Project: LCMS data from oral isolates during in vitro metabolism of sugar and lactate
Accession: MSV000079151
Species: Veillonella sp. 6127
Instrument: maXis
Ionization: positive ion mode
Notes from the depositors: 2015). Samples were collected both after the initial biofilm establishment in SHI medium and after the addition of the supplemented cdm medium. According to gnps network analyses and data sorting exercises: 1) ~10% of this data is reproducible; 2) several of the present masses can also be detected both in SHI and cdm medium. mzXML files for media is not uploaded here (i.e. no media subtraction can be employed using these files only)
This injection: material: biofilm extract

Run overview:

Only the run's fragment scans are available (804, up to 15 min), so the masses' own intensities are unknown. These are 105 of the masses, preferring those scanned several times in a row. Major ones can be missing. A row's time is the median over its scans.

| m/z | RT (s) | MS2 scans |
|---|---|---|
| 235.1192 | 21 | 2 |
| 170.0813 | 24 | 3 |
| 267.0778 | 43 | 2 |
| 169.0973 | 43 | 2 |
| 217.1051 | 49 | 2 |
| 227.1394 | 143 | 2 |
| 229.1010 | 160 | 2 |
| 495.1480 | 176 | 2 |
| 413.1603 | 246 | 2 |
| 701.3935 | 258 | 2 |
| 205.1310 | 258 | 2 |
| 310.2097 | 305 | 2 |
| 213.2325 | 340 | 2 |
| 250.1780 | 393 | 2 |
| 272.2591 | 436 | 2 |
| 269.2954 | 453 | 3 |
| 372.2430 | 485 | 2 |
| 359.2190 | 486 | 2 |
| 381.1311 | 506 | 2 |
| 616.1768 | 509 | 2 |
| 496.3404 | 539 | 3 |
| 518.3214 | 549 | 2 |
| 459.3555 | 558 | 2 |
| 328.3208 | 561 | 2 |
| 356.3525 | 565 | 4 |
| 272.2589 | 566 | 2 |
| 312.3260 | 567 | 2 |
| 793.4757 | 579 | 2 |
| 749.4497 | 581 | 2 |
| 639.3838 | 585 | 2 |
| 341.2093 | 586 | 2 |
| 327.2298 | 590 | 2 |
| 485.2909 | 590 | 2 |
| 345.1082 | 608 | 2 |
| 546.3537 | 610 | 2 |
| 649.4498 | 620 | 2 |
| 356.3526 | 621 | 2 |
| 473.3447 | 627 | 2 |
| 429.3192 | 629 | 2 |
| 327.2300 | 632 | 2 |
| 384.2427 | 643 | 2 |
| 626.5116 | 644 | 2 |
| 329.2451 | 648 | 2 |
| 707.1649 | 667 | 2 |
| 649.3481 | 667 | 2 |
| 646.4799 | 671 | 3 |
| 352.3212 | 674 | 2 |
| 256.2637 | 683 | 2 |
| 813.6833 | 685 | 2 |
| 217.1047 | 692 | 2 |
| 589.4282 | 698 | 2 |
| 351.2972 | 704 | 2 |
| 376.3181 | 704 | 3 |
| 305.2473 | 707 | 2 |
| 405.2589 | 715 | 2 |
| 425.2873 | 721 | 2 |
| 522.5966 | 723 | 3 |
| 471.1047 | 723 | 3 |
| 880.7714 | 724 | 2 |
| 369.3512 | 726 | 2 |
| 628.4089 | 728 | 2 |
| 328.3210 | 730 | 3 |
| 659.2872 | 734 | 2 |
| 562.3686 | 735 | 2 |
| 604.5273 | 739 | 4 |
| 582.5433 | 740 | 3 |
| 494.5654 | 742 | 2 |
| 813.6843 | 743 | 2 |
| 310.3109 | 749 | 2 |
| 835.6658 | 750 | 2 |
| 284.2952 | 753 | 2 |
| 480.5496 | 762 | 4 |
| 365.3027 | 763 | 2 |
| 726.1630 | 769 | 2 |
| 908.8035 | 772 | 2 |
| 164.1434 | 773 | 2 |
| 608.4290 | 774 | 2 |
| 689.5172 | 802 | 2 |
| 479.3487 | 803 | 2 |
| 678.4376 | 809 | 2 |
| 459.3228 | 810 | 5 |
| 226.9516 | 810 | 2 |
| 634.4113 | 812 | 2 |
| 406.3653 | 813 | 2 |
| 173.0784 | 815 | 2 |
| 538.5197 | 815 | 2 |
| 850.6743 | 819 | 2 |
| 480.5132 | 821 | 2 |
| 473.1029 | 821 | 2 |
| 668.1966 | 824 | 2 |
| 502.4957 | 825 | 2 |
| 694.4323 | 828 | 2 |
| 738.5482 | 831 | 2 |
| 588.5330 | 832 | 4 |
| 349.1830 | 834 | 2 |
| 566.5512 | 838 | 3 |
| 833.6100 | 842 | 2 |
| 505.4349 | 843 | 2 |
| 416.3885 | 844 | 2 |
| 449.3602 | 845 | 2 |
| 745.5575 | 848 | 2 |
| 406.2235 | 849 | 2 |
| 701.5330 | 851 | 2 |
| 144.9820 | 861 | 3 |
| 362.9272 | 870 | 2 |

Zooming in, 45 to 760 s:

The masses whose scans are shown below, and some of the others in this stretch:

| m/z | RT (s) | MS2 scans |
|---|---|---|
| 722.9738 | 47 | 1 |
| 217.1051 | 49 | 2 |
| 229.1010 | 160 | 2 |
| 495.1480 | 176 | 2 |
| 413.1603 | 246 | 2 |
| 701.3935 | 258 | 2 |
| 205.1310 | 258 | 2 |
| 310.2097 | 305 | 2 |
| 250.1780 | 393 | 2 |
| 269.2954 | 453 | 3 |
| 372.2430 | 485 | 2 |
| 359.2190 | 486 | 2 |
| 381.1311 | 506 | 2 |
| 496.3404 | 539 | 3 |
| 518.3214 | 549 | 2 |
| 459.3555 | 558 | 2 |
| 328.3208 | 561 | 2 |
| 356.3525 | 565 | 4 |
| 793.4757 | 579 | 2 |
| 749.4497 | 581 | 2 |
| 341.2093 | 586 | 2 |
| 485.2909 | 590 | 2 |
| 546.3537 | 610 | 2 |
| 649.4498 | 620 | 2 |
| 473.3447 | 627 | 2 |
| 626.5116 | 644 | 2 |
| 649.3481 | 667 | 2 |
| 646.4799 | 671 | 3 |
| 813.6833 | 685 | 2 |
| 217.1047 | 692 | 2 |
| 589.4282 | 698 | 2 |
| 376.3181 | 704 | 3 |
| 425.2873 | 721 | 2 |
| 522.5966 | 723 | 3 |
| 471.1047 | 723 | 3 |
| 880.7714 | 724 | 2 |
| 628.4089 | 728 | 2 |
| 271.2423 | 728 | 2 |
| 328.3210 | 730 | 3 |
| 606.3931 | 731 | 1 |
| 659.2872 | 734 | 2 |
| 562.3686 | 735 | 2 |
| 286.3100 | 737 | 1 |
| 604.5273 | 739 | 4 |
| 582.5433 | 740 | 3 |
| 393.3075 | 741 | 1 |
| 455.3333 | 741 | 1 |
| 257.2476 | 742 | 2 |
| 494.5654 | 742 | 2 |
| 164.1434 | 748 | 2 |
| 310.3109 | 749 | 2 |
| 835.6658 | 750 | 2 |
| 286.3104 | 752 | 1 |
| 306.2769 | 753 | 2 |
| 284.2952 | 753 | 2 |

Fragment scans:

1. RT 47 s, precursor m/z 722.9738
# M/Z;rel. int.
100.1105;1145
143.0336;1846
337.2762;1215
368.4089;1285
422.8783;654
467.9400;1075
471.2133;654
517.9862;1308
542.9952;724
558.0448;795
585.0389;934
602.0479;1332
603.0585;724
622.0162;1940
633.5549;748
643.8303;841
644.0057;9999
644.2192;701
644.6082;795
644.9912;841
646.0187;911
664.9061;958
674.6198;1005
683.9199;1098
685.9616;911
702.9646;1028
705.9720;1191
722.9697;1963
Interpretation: Losses from the precursor: HF to 702.9646. By mass alone: 100.1105 C6H14N+.

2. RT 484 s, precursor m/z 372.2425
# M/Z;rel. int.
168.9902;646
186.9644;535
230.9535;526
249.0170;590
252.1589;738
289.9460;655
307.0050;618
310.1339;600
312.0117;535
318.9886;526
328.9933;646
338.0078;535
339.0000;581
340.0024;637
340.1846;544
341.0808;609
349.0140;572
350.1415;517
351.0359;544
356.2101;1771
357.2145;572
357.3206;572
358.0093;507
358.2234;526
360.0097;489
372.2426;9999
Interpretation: [M]+ of C25H30N3; best candidate, uncertain: Gentian violet cation, CN(C)c1ccc(C(=C2C=CC(=[N+](C)C)C=C2)c2ccc(N(C)C)cc2)cc1.

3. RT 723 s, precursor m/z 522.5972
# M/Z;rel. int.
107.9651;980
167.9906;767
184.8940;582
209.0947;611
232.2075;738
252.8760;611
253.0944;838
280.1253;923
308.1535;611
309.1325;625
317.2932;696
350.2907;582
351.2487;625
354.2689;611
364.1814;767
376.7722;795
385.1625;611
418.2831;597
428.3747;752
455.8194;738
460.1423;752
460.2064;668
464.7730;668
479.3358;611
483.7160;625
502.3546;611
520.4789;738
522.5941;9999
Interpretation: Ion formula probably C36H76N+. A better scan would help confirm this.

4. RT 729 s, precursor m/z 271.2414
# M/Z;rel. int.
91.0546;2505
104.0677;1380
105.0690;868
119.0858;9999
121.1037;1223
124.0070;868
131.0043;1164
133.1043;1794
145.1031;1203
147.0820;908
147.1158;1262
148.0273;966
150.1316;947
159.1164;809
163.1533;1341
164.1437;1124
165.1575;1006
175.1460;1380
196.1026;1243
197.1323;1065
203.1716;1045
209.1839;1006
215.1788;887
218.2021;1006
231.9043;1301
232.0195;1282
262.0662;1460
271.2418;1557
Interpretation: Ion formula probably C20H31+. A better scan would help confirm this.

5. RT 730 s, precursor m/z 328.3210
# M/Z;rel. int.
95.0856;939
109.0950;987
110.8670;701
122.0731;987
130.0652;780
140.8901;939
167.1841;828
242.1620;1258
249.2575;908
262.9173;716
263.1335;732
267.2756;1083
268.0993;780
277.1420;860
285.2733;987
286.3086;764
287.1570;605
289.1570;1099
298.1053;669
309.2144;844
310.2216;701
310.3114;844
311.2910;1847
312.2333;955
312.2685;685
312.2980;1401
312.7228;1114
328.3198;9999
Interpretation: Ion formula probably C20H42NO2+.

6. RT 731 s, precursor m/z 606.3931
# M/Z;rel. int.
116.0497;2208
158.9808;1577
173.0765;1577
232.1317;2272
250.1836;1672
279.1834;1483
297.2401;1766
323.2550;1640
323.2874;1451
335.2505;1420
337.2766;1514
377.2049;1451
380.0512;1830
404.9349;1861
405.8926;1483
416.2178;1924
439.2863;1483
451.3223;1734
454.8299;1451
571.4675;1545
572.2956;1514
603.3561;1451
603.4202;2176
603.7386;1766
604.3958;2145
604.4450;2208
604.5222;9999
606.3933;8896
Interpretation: By mass alone: 116.0497 C8H6N+.

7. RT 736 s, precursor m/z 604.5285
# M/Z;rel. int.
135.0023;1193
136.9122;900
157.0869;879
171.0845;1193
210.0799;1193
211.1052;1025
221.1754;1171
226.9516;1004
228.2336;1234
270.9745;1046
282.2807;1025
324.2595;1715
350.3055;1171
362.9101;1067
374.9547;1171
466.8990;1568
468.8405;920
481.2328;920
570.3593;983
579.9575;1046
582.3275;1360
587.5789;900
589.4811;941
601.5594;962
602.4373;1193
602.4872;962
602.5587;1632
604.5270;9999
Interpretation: Composition C36H71NNaO4+; not identified further. This ion alone may not settle the call.

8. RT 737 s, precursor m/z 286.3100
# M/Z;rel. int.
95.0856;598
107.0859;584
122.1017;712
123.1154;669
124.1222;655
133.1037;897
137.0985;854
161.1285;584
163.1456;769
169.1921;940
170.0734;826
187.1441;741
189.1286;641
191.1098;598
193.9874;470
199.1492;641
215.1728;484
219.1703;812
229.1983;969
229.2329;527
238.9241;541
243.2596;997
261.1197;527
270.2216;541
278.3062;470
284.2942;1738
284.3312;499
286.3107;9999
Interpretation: Ion formula probably C18H40NO+. A better scan would help confirm this.

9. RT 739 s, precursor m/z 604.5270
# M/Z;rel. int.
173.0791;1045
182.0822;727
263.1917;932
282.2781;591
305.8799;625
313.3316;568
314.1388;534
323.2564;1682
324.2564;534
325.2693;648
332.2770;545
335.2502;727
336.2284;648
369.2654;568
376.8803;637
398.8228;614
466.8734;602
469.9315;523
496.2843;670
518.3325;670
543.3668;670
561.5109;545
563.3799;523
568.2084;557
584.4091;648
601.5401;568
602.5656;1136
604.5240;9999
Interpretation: Ion formula probably C36H71NNaO4+. This ion alone may not settle the call.

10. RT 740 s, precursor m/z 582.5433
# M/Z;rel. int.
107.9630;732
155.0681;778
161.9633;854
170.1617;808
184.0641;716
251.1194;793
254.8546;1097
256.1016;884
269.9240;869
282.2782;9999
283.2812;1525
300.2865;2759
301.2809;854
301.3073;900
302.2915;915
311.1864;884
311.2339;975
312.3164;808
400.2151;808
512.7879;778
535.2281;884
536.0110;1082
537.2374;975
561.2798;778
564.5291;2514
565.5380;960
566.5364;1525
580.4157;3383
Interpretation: Likely the lipid Cer 36:1;O3 (C36H71NO4, [M+H]+).
Fragment ions: m/z 564.5291 C36H70NO3+; m/z 301.3073 C19H41O2+; m/z 300.2865 C18H38NO2+; m/z 282.2782 C18H36NO+; m/z 155.0681 C8H11O3+

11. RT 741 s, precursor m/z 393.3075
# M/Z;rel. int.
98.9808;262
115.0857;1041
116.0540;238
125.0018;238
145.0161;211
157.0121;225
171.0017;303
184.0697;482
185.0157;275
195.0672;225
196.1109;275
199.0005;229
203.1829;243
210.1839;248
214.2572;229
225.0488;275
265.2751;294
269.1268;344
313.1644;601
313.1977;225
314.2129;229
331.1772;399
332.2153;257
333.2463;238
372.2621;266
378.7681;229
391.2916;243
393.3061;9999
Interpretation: By mass alone: 115.0857 C5H11N2O+.

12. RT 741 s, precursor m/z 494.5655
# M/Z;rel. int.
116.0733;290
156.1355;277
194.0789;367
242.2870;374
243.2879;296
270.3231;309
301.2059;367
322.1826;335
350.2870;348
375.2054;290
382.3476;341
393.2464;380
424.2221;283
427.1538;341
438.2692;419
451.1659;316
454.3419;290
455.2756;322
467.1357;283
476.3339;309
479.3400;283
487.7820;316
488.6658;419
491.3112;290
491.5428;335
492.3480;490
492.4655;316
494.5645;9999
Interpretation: Ion formula probably C34H72N+. A better scan would help confirm this.

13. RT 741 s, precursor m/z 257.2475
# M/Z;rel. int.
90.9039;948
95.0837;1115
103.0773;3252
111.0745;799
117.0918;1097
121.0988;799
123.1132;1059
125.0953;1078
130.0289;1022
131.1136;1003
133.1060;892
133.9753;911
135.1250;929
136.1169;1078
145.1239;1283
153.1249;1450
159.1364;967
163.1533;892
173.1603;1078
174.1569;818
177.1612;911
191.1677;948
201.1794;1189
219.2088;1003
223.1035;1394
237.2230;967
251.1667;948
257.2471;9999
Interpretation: Ion formula probably C16H33O2+.

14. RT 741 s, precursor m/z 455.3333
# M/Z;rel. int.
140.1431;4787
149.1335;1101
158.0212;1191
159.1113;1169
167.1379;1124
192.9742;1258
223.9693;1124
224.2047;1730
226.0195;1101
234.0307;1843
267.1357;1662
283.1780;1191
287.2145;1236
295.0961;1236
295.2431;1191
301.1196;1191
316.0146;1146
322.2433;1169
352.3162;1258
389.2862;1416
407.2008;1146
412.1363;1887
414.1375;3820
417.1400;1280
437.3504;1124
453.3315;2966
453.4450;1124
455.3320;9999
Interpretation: By mass alone: 149.1335 C11H17+, 140.1431 C9H18N+.

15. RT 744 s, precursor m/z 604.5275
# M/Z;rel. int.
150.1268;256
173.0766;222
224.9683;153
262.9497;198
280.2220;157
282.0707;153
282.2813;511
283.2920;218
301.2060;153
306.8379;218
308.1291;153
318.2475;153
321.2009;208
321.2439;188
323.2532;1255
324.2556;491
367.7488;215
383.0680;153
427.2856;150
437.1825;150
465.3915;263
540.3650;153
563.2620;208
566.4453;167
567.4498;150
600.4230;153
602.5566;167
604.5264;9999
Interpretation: Appears at about the same time as scan 10, and together they fit one molecule, C36H71NO4, as [M+H]+ there and [M+Na]+ here. So this ion is probably C36H71NNaO4+.

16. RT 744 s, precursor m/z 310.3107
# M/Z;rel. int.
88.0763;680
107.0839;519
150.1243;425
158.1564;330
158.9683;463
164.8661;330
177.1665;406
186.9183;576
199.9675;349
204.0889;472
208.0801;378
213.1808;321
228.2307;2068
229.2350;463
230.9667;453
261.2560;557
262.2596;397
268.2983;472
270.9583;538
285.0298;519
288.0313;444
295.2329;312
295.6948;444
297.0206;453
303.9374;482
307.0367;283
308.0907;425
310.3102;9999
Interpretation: Ion formula probably C20H40NO+.

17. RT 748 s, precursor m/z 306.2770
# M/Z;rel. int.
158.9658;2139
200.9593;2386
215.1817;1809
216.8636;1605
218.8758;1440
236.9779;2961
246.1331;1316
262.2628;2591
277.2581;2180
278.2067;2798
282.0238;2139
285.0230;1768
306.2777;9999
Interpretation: Ion formula probably C18H37NNaO+. This ion alone may not settle the call.

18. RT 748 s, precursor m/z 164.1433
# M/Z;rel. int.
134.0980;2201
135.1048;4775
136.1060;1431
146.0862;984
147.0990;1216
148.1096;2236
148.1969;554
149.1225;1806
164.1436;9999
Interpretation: Composition C11H18N+; not identified further. A better scan would help confirm this.

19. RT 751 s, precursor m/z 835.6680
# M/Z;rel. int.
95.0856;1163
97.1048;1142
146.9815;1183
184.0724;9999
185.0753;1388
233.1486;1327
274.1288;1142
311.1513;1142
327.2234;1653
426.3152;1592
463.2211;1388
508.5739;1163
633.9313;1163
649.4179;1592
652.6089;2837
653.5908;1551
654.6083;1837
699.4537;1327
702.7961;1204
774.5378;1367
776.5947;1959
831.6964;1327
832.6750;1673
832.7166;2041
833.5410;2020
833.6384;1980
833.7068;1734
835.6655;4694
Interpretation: Ion formula probably C47H93N2NaO6P+. A better scan would help confirm this.

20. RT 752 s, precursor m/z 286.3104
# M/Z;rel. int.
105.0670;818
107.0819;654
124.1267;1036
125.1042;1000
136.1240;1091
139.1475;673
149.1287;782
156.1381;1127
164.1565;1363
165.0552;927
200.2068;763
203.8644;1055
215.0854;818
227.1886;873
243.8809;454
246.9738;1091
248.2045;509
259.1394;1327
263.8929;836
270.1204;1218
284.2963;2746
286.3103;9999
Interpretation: Ion formula probably C18H40NO+. A better scan would help confirm this.

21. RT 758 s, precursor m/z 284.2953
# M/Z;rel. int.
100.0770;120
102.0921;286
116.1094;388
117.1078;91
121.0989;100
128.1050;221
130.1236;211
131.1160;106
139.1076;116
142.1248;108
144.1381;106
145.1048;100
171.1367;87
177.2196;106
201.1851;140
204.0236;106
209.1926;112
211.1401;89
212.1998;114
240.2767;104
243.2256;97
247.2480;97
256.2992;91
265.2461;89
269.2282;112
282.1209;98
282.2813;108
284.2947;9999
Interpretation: Ion formula probably C18H38NO+.

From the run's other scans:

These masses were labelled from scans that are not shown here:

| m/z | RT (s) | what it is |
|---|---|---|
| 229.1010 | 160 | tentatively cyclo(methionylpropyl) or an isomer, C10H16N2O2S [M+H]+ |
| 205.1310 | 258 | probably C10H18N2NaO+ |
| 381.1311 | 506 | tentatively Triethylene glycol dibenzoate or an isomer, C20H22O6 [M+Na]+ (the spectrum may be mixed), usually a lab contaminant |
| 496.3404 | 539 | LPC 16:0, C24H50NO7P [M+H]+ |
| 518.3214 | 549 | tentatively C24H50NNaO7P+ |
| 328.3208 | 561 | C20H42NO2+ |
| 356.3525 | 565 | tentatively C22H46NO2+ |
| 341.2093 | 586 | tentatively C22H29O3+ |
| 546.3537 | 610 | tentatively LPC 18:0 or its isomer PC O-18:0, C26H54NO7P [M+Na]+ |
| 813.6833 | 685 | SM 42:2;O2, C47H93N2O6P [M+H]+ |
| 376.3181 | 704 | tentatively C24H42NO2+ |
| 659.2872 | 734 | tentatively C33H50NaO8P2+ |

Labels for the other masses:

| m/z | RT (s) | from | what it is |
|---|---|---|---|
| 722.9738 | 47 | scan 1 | unknown |
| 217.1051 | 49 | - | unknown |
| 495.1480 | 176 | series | likely an ethoxylated polymer, in a series with steps of C2H4O |
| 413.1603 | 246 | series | likely an ethoxylated polymer, in a series with steps of C2H4O |
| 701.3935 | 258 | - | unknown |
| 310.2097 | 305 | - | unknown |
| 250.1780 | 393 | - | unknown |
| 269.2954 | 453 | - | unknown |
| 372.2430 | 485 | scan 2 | tentatively Gentian violet cation, C25H30N3 [M]+, usually a lab contaminant |
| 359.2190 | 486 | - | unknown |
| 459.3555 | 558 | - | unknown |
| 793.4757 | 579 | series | likely an ethoxylated polymer, in a series with steps of C2H4O |
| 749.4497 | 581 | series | likely an ethoxylated polymer, in a series with steps of C2H4O |
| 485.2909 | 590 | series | likely an ethoxylated polymer, in a series with steps of C2H4O |
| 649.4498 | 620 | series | likely an ethoxylated polymer, in a series with steps of C2H4O |
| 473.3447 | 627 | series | likely an ethoxylated polymer, in a series with steps of C2H4O |
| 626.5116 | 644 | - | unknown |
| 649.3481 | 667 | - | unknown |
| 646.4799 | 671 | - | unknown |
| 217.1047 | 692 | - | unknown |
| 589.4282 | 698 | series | likely an ethoxylated polymer, in a series with steps of C2H4O |
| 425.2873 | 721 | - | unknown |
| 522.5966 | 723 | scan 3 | tentatively C36H76N+ |
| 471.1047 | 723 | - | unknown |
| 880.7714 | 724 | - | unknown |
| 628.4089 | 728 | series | likely an ethoxylated polymer, in a series with steps of C2H4O |
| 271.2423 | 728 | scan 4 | tentatively C20H31+ |
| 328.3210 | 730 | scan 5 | tentatively C20H42NO2+ |
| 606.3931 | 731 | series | likely an ethoxylated polymer, in a series with steps of C2H4O |
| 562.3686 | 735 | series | likely an ethoxylated polymer, in a series with steps of C2H4O |
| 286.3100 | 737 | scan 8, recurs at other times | tentatively C18H40NO+ (perhaps background, or a peak's tail) |
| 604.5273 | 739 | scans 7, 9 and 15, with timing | probably [M+Na]+ of the molecule that gives 582.5433 (likely Cer 36:1;O3) |
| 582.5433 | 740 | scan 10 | likely Cer 36:1;O3, C36H71NO4 [M+H]+ |
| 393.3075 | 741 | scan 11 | unknown |
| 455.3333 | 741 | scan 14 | unknown |
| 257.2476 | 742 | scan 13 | tentatively C16H33O2+ |
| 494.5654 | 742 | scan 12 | tentatively C34H72N+ |
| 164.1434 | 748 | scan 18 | probably C11H18N+ |
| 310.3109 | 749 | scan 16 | tentatively C20H40NO+ |
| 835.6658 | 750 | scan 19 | tentatively C47H93N2NaO6P+ |
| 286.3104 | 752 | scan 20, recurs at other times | tentatively C18H40NO+ (perhaps background, or a peak's tail) |
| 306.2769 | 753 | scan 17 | tentatively C18H37NNaO+ |
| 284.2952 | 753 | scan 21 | tentatively C18H38NO+ |

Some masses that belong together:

- At 740 s, 2 masses probably come from one molecule, likely Cer 36:1;O3 (C36H71NO4): 582.5433 [M+H]+ and 604.5273 [M+Na]+.